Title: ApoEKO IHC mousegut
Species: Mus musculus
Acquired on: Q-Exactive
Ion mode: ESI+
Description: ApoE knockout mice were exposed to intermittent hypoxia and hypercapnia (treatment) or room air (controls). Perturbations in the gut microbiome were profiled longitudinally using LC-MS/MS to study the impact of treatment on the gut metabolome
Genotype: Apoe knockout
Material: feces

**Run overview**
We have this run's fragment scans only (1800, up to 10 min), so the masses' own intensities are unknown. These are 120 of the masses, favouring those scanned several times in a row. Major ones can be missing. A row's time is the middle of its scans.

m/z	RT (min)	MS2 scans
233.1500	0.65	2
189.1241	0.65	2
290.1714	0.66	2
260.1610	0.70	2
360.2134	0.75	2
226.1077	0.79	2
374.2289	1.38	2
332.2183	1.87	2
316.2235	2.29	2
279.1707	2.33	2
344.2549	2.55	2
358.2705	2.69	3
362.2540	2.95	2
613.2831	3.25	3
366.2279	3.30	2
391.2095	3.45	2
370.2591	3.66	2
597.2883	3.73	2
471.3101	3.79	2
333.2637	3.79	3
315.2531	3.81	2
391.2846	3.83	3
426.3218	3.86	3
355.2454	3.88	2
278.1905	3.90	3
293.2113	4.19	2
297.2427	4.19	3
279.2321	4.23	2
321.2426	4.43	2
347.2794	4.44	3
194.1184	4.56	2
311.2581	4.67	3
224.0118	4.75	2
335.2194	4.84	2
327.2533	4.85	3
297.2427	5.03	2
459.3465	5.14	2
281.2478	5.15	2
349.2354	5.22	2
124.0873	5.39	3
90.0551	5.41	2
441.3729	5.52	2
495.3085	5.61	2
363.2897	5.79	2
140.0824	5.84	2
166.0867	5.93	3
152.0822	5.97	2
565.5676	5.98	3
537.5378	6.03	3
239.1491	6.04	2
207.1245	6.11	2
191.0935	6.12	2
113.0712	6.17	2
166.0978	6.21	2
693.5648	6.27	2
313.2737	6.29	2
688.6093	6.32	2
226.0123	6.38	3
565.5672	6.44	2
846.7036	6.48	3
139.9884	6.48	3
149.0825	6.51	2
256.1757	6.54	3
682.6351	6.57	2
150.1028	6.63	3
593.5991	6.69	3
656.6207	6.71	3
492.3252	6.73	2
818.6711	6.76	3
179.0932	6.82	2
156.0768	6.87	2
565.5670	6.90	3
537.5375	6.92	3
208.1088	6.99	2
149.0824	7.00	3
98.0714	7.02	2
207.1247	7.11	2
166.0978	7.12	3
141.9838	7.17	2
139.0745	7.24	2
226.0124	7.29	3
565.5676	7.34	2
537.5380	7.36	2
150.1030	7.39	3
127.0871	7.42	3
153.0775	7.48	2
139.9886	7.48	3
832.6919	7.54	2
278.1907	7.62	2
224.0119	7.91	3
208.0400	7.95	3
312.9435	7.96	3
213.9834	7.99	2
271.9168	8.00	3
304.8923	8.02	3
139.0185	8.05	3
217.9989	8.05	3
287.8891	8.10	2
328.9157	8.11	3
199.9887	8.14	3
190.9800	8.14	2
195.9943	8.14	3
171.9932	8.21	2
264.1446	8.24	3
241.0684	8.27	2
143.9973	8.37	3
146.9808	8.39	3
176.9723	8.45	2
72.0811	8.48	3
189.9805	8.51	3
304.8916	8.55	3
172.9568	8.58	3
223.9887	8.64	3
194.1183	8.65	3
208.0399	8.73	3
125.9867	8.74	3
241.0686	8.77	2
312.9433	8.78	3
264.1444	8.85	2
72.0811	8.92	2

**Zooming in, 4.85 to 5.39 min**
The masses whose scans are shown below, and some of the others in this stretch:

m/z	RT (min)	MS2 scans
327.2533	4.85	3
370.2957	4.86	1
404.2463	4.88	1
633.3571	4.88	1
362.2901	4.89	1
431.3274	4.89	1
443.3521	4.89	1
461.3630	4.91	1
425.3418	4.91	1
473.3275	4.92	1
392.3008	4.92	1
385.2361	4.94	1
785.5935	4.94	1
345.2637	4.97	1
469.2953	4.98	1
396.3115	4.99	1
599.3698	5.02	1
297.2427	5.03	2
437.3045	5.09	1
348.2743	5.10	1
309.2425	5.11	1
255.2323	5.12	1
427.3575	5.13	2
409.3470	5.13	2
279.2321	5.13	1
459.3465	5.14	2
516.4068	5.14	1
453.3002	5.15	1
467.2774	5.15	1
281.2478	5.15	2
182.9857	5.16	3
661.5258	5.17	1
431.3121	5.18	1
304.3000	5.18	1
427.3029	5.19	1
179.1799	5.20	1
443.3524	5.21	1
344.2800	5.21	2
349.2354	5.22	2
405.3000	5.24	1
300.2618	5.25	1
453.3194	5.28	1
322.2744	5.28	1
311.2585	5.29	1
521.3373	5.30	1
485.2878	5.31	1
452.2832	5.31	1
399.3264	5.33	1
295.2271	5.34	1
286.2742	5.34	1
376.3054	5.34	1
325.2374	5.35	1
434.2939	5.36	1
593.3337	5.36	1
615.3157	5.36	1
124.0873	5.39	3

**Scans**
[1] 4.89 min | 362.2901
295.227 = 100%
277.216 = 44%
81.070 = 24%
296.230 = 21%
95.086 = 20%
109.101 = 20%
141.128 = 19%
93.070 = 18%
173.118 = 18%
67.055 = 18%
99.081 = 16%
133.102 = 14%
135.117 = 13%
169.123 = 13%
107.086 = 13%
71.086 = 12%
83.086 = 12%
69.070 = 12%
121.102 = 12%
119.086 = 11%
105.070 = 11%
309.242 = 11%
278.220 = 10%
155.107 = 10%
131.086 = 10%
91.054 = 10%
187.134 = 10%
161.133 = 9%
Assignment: Ion C19H40NO5+, likely [M+NH4]+ of C19H36O5; structure open. Class: Fatty Acyls.

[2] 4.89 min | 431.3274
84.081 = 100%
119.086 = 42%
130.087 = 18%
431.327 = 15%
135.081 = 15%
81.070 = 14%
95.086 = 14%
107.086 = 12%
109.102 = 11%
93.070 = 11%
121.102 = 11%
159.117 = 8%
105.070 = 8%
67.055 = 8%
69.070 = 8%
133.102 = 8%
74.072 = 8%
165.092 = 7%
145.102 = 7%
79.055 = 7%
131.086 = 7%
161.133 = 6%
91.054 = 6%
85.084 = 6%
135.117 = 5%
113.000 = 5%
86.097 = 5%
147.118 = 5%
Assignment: Ion C26H43N2O3+, likely [M+H]+ of C26H42N2O3; structure open.

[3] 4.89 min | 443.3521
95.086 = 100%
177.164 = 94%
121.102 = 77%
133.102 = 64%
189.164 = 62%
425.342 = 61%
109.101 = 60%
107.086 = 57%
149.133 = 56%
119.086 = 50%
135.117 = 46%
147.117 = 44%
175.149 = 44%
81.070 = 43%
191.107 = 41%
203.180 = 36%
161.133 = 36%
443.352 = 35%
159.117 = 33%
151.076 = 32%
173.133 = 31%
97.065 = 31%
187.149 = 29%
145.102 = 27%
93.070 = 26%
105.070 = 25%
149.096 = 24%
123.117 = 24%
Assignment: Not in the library, but it fragments like 22-Hydoxy-2-hopen-1-one (CC(C)(O)C1CCC2(C)C1CCC1(C)C2CCC2C3(C)C(=O)C=CC(C)(C)C3CCC21C) offset by +1.9793 = +O -CH2. Likely C29H46O3, observed as [M+H]+. The scaffold is a hypothesis.

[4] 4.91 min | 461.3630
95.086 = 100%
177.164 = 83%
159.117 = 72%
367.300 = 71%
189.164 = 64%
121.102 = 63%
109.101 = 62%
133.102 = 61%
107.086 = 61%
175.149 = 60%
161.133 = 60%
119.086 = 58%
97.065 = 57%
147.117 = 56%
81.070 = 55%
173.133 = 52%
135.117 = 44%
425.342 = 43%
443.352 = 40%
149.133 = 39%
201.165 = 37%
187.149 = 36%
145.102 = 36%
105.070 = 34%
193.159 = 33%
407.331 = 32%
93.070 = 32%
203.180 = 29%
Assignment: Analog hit: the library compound | CC(C(O)C=CC(C)(C)O)C1CCC2(C)C3C(=O)C=C4C(CCC(O)C4(C)C)C3(C)CCC12C | [M+H]+ | delta -12.0000 | -C. That gives C29H48O4 ([M+H]+). The formula is firmer than the structure.

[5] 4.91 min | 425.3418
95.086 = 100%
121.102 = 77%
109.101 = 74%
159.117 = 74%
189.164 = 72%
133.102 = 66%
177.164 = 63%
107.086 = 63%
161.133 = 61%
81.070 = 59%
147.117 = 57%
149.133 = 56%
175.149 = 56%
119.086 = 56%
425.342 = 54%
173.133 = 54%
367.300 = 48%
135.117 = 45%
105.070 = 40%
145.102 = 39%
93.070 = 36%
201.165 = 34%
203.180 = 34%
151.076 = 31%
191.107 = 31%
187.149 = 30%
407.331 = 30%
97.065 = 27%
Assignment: Comes out with scan 3, and the two masses fit one molecule, C29H46O3, as [M+H]+ there and [M+H-H2O]+ here. The ion is then C29H45O2+.

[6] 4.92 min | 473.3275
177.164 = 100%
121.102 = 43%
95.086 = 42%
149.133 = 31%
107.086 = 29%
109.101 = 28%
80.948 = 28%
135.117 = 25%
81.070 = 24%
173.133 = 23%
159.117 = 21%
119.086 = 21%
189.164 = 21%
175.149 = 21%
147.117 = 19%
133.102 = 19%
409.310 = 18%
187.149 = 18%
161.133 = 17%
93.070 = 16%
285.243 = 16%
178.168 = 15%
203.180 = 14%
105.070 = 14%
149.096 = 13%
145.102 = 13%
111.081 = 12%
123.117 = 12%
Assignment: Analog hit: Enoxolone | CC1(C(=O)O)CCC2(C)CCC3(C)C(=C2C1)CC(=O)C1C2(C)CCC(O)C(C)(C)C2CCC13C | [M+H]+ | delta +1.9793 | +O -CH2. Formula C29H44O5, [M+H]+. The link is tentative.

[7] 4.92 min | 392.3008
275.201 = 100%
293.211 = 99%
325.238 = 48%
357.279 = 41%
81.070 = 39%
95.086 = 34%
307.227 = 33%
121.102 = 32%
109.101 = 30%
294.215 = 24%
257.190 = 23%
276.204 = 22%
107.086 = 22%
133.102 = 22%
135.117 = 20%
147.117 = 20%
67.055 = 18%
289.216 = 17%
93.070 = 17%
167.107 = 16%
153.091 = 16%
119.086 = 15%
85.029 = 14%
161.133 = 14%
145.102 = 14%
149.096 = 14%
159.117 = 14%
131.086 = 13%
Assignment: Ion C20H42NO6+, likely [M+NH4]+ of C20H38O6; structure open. Class: Fatty Acyls.
Possible structures for C20H38O6 [M+NH4]+ (probability): Dimethyl (+/-)-phloionate, COC(=O)CCCCCCCC(O)C(O)CCCCCCCC(=O)OC (0.20) | other (0.80)

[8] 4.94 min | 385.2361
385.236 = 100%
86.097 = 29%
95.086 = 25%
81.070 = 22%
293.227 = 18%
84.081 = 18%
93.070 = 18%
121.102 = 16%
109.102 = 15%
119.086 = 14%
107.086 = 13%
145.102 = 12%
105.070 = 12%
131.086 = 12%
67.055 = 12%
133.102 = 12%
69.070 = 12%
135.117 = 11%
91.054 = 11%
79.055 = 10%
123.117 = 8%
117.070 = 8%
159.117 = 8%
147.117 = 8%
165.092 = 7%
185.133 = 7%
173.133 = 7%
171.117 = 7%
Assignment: Low-mass fragments fit 95.086 C7H11+, 93.070 C7H9+, 86.097 C5H12N+, 84.081 C5H10N+, 81.070 C6H9+. Often a marker: 86.097 (leucine or isoleucine immonium), 84.081 (lysine or pipecolate immonium); isomers are possible. Formula: undetermined. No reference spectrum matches.

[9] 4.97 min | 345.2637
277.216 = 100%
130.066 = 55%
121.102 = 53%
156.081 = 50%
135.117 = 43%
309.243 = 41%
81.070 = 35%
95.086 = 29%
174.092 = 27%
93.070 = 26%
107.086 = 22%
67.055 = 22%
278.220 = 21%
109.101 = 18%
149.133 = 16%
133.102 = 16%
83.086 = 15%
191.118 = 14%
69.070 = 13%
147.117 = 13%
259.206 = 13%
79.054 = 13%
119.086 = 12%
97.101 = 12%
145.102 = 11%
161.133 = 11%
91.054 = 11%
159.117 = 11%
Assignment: Appears at about the same time as scan 1, and together they fit one molecule, C19H36O5, as [M+NH4]+ there and [M+H]+ here. Neutral losses: 2 H2O to 309.243. Tentatively the lipid FA 18:1;O3 methyl ester (C19H36O5, [M+H]+).

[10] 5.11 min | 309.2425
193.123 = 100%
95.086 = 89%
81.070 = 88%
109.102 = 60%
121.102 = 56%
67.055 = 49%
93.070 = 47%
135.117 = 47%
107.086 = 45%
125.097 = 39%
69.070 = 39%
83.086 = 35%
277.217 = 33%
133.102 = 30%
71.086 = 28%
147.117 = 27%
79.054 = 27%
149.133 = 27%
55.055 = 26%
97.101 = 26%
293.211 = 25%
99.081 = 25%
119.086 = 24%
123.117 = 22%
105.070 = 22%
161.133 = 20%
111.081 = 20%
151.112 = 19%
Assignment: The ion is C19H33O3+.

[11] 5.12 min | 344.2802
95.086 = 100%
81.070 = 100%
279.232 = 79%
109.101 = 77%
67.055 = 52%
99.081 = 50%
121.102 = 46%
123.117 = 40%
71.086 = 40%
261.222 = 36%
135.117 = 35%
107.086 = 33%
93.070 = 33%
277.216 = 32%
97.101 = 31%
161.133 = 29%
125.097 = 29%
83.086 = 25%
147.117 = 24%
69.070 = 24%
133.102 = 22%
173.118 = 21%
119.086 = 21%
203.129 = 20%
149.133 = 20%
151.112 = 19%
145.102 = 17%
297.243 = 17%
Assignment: The ion is C19H38NO4+.

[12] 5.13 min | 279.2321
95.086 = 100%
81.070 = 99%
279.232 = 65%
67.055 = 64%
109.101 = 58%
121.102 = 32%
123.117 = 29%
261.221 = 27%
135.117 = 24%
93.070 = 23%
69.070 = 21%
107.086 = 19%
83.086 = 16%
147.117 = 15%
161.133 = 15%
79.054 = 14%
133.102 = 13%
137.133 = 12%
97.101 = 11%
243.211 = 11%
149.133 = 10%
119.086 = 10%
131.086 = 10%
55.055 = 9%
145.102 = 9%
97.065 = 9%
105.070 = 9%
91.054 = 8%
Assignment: The ion is C18H31O2+. Class: Fatty Acyls.

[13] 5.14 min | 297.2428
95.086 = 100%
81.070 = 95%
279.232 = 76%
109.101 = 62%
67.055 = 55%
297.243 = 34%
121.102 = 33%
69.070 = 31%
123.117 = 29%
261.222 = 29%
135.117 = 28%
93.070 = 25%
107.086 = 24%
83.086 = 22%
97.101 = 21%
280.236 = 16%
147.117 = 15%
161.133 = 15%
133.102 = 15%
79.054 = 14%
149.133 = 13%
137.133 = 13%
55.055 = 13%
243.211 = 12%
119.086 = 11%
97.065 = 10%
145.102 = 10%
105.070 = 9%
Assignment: The ion is C18H33O3+.

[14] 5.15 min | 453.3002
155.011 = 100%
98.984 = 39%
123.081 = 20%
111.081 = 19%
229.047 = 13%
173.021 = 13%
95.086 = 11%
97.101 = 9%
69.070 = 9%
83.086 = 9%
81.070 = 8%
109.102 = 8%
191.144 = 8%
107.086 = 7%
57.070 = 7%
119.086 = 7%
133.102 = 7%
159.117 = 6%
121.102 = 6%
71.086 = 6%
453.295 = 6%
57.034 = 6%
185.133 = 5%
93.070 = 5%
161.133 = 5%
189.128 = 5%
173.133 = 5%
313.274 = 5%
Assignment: Tentative composition C29H41O4+. This ion alone may not settle the call. Some main peaks are unassigned, so the spectrum may be mixed.

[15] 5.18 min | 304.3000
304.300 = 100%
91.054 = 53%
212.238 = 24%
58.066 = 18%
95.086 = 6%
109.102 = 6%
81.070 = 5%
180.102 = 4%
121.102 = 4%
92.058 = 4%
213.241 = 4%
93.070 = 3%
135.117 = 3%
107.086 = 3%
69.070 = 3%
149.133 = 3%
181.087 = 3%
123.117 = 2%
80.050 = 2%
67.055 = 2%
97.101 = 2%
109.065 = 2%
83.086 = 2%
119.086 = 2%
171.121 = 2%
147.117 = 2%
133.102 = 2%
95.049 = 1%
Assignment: [M]+ of C21H38N; probably Benzododecinium, CCCCCCCCCCCC[N+](C)(C)Cc1ccccc1 or a near isomer. Class: Benzene and substituted derivatives.

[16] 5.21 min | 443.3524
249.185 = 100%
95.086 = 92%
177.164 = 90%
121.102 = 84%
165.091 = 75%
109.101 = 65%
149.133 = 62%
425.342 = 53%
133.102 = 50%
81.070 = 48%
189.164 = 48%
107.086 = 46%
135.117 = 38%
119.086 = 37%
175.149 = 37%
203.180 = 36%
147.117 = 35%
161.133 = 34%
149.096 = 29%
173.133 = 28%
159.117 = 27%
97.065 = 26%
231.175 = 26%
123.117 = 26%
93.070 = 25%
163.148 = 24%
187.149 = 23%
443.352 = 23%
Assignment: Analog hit: 24(S)-hydroxycholesterol | CC(C)C(O)CCC(C)C1CCC2C3CC=C4CC(O)CCC4(C)C3CCC12C | [M+H-H2O]+ | delta +58.0055 | +C2H2O2. That gives C29H47O3+. The link is tentative.

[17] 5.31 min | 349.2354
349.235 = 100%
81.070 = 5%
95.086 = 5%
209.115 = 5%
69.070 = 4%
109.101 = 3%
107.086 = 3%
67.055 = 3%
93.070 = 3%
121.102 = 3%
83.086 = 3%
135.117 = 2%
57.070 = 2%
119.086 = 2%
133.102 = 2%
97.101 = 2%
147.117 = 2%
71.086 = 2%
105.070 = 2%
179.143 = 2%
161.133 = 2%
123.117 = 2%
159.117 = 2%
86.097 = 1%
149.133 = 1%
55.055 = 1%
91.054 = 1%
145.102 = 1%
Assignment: Low-mass fragments fit 109.101 C8H13+, 107.086 C8H11+, 95.086 C7H11+, 81.070 C6H9+, 69.070 C5H9+. Formula: undetermined. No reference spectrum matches.

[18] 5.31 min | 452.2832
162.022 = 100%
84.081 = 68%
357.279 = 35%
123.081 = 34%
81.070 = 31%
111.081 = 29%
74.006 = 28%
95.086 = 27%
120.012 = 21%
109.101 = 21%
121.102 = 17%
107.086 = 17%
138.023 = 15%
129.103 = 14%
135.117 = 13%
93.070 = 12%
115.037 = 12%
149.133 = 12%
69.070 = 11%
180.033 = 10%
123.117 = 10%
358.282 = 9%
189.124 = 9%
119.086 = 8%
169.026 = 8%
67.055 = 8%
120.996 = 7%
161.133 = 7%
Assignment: Tentative composition C25H42NO4S+. This scan alone may not settle the call.

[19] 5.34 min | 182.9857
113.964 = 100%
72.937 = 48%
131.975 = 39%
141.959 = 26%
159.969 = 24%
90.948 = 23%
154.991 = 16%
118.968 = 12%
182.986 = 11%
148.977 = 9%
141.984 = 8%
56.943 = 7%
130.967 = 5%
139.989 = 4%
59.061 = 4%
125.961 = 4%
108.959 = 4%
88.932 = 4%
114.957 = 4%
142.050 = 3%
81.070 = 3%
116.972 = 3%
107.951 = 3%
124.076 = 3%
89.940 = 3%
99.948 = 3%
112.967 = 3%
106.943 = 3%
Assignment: Likely inorganic or metal-containing ion.

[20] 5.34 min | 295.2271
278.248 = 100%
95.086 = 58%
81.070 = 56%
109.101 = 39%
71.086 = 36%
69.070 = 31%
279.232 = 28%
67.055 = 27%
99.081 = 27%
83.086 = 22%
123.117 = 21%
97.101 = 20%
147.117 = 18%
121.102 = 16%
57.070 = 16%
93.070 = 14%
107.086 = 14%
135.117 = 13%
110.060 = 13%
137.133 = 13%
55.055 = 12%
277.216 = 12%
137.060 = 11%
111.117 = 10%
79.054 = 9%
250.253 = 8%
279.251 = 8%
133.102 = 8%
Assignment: Neutral losses: H2O to 277.216. The ion is C18H31O3+.

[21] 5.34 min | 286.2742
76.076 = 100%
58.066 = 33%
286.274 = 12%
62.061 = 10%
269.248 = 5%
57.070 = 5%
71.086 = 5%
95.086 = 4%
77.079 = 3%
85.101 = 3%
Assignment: Tentatively N-(2-hydroxypropyl)tetradecanamide, CCCCCCCCCCCCCC(=O)NCC(C)O or a related isomer (C17H35NO2, [M+H]+). Class: Fatty Acyls.

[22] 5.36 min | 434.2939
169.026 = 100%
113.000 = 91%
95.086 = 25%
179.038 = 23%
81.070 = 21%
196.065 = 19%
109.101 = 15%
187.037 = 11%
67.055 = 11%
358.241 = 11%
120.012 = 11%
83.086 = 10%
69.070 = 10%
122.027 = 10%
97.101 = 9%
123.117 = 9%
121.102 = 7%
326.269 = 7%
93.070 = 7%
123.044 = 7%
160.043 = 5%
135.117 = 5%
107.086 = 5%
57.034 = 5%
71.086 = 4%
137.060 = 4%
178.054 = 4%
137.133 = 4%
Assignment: The ion is C22H44NO5S+. Some main peaks are unassigned, so the spectrum may be mixed.

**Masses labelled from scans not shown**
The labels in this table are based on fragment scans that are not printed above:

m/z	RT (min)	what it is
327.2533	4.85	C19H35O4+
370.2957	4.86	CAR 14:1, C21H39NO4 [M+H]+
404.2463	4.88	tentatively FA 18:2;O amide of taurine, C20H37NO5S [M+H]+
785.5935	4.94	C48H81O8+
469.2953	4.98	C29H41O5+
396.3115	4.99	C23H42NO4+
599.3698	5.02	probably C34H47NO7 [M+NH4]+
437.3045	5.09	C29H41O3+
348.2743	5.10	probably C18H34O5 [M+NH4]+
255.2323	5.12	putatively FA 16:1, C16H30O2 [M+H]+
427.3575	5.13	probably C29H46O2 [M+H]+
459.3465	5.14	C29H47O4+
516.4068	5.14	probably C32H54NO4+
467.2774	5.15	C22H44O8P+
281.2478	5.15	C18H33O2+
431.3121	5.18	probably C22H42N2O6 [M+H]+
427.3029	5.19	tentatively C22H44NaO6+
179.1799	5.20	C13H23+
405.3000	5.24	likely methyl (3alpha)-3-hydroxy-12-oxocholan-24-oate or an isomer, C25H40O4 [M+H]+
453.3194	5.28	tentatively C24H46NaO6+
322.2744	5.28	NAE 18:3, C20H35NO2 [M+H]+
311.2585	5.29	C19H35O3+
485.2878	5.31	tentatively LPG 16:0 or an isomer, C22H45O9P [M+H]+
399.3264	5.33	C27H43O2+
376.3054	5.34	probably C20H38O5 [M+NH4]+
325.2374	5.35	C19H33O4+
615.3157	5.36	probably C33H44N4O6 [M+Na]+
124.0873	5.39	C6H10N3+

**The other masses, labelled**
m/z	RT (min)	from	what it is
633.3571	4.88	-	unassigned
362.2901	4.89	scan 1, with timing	probably [M+NH4]+ of the molecule that gives 345.2637 (tentatively FA 18:1;O3 methyl ester)
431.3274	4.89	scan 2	probably C26H42N2O3 [M+H]+
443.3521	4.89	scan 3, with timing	probably [M+H-H2O]+ of the molecule that gives 461.3630 (C29H48O4)
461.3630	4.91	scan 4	probably C29H48O4 [M+H]+
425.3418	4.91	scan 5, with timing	probably [M+H-2H2O]+ of the molecule that gives 461.3630 (C29H48O4)
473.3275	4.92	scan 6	probably C29H44O5 [M+H]+
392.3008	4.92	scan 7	probably C20H38O6 [M+NH4]+
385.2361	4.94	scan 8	unassigned
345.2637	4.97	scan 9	tentatively FA 18:1;O3 methyl ester, C19H36O5 [M+H]+
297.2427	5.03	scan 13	C18H33O3+
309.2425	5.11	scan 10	C19H33O3+
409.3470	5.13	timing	probably [M+H-H2O]+ of the molecule that gives 427.3575 (C29H46O2)
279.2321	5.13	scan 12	C18H31O2+
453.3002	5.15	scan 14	tentatively C29H41O4+ (the spectrum may be mixed)
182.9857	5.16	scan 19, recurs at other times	probably an inorganic or metal-containing ion (perhaps background, or a peak's tail)
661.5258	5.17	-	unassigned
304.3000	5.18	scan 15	likely Benzododecinium or an isomer, C21H38N [M]+, usually a lab contaminant
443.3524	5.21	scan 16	C29H47O3+
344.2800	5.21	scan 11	C19H38NO4+
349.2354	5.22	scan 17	unassigned
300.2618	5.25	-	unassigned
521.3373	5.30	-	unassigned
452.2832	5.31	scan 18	tentatively C25H42NO4S+
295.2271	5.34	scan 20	C18H31O3+
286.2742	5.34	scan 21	tentatively N-(2-hydroxypropyl)tetradecanamide or an isomer, C17H35NO2 [M+H]+, usually a lab contaminant
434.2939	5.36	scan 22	probably C22H44NO5S+ (the spectrum may be mixed)
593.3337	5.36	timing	probably [M+H]+ of the molecule that gives 615.3157 (C33H44N4O6)

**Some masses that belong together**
- At 4.91 min, 3 masses probably come from one molecule, C29H48O4: 461.3630 [M+H]+, 443.3521 [M+H-H2O]+ and 425.3418 [M+H-2H2O]+.
- At 4.97 min, 2 masses probably come from one molecule, tentatively FA 18:1;O3 methyl ester (C19H36O5): 345.2637 [M+H]+ and 362.2901 [M+NH4]+.
- At 5.13 min, 2 masses probably come from one molecule, C29H46O2: 427.3575 [M+H]+ and 409.3470 [M+H-H2O]+.
- At 5.36 min, 2 masses probably come from one molecule, C33H44N4O6: 615.3157 [M+Na]+ and 593.3337 [M+H]+.